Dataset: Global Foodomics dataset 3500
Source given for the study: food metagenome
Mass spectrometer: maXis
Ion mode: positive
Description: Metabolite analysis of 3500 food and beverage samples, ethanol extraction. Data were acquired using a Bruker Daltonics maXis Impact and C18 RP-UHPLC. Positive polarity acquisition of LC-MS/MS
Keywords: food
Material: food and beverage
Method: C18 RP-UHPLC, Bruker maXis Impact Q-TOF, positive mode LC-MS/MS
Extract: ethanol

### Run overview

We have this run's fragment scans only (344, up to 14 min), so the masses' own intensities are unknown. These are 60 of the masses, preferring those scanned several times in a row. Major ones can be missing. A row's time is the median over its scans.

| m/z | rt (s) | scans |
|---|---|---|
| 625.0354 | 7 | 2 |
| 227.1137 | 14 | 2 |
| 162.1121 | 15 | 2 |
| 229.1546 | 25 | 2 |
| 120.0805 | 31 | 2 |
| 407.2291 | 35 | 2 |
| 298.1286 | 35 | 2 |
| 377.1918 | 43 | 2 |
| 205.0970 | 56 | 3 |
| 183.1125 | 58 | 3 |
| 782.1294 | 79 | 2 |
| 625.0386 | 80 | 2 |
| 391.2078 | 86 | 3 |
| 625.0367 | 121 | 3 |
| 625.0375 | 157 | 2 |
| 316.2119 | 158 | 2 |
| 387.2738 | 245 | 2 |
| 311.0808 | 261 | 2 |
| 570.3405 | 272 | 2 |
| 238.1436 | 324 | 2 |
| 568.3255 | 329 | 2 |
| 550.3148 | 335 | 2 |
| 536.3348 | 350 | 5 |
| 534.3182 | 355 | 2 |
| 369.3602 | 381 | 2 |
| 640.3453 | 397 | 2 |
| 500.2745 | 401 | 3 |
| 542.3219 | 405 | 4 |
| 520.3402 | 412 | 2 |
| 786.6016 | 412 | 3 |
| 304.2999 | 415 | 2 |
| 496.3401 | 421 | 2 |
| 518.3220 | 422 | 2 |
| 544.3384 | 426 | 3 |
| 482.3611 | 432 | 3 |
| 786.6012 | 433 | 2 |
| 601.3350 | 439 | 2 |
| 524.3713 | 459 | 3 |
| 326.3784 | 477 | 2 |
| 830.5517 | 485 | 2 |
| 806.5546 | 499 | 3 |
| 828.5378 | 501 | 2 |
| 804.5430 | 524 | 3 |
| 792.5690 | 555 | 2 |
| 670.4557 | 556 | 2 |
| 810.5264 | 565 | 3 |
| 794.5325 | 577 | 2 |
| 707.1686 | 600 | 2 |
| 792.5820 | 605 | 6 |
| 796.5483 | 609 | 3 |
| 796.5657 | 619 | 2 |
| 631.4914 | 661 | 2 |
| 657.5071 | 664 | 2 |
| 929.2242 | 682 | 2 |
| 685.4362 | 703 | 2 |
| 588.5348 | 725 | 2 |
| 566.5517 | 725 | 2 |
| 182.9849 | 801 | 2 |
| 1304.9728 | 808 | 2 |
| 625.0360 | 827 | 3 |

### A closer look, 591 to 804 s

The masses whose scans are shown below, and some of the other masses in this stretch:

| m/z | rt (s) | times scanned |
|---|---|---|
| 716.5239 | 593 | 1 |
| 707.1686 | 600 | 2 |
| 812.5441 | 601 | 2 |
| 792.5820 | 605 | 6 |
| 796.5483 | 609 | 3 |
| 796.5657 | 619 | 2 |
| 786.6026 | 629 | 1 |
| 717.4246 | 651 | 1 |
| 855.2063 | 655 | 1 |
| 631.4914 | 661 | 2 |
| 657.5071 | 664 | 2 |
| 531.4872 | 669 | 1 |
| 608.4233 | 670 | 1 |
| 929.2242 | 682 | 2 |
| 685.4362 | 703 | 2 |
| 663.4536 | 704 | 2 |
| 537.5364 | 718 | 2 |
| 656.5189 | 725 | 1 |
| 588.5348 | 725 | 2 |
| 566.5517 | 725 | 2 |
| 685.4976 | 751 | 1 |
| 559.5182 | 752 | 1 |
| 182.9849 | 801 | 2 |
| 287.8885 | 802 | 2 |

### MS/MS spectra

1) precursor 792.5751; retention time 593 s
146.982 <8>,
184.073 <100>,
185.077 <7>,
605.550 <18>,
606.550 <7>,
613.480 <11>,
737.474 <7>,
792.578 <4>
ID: Tentative composition C42H83NO10P+. This spectrum alone may not be enough to confirm it.
Peak assignments: m/z 605.550 C39H73O4+ | m/z 792.578 C42H83NO10P+ (precursor)

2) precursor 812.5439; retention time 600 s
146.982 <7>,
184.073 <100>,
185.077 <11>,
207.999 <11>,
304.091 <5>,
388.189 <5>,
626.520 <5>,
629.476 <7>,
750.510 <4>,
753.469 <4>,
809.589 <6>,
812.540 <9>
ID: Tentatively the lipid PC 36:5;O2 (C44H78NO10P, [M+H]+).
Peak assignments: m/z 753.469 C41H70O10P+ loss of C3H9N | m/z 812.540 C44H79NO10P+ (precursor)

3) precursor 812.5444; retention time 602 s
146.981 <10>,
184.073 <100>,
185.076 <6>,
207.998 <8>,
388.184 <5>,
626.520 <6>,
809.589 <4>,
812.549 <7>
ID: Tentatively the lipid PC 36:5;O2 (C44H78NO10P, [M+H]+). A better scan would help confirm this.

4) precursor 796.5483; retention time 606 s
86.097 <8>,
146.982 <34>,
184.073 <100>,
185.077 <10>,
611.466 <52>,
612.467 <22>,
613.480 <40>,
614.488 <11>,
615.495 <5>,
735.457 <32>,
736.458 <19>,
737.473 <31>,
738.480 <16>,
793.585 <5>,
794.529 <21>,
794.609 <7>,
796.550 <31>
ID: Tentative composition C42H80NNaO9P+.
Peak assignments: m/z 146.982 C2H5NaO4P+ | m/z 737.473 C39H71NaO9P+ loss of C3H9N | m/z 738.480 C39H72NaO9P+• | m/z 796.550 C42H80NNaO9P+ (precursor)

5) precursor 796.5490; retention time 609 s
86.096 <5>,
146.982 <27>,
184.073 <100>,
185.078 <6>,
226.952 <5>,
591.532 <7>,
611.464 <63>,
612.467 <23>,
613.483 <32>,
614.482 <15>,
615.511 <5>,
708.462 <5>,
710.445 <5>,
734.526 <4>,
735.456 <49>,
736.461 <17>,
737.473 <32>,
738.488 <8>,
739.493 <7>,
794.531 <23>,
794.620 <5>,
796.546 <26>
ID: Tentative composition C42H80NNaO9P+.
Peak assignments: m/z 86.096 C5H12N+ | m/z 146.982 C2H5NaO4P+ | m/z 737.473 C39H71NaO9P+ loss of C3H9N | m/z 796.546 C42H80NNaO9P+ (precursor)

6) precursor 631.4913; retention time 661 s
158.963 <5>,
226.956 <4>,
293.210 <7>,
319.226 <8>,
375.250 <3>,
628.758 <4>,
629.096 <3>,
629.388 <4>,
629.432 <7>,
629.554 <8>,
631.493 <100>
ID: Tentative composition C37H68NaO6+. A better scan would help confirm this.

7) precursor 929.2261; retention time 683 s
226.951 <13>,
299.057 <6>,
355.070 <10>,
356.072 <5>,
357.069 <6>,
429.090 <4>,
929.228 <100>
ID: Likely siloxane background ion. A better scan would help confirm this.

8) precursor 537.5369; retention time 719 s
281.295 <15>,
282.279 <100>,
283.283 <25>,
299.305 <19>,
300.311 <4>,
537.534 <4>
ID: [M+H]+ of C34H68N2O2; a weak lead is N-[2-(hexadecanoylamino)ethyl]hexadecanamide, CCCCCCCCCCCCCCCC(=O)NCCNC(=O)CCCCCCCCCCCCCCC or something close to it. Likely class: Fatty Acyls.
Peak assignments: m/z 281.295 C18H37N2+ | m/z 282.279 C18H36NO+ | m/z 299.305 C18H39N2O+ | m/z 537.534 C34H69N2O2+ (precursor)

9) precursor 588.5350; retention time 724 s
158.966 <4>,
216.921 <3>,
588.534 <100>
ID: Likely inorganic or metal-containing ion. A better scan would help confirm this.

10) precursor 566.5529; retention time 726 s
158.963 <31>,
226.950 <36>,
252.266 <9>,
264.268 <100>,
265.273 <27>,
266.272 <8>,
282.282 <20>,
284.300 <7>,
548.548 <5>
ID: Ion formula C36H72NO3+; adduct and structure open. A better scan would help confirm this.

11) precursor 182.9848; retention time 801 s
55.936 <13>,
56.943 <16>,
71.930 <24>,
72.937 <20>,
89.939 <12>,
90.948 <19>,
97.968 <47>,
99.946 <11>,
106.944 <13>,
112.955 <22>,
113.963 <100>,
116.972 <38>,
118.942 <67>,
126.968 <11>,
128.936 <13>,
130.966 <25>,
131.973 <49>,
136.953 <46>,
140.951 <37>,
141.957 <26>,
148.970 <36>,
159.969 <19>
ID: Likely inorganic or metal-containing ion.

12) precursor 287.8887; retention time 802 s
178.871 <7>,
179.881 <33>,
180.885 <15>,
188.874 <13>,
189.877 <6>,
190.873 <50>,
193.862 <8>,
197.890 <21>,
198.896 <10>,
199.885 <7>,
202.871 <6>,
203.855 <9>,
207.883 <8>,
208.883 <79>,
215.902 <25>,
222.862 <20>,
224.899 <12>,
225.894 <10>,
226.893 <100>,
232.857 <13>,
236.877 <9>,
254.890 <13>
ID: Likely inorganic or metal-containing ion.

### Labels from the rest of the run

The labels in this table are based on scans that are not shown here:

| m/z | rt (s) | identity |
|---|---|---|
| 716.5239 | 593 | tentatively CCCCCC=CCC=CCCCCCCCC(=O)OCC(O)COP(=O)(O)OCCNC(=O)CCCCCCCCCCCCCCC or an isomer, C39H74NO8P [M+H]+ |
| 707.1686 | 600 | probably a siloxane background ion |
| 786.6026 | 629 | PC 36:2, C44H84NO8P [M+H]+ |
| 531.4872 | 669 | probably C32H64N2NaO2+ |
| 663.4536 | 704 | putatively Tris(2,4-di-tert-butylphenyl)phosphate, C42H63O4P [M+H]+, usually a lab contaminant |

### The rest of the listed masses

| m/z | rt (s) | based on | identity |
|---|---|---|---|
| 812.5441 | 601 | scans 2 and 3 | tentatively PC 36:5;O2, C44H78NO10P [M+H]+ |
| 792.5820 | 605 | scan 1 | tentatively C42H83NO10P+ |
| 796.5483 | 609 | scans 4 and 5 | tentatively C42H80NNaO9P+ |
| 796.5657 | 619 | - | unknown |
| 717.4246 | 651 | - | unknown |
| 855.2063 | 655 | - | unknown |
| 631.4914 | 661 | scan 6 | tentatively C37H68NaO6+ |
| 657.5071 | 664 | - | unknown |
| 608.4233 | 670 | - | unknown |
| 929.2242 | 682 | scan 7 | probably a siloxane background ion |
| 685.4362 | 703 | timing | probably [M+Na]+ of the molecule that gives 663.4536 (putatively Tris(2,4-di-tert-butylphenyl)phosphate), usually a lab contaminant |
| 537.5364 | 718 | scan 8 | tentatively N-[2-(hexadecanoylamino)ethyl]hexadecanamide or an isomer, C34H68N2O2 [M+H]+, usually a lab contaminant |
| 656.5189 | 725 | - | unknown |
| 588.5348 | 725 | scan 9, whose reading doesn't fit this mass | unknown |
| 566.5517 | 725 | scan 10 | probably C36H72NO3+ |
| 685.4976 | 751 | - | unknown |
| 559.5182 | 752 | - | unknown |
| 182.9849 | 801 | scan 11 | probably an inorganic or metal-containing ion |
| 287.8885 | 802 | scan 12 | probably an inorganic or metal-containing ion |

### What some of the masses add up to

- At 704 s, 2 masses probably come from one molecule, putatively Tris(2,4-di-tert-butylphenyl)phosphate (C42H63O4P), usually a lab contaminant: 663.4536 [M+H]+ and 685.4362 [M+Na]+.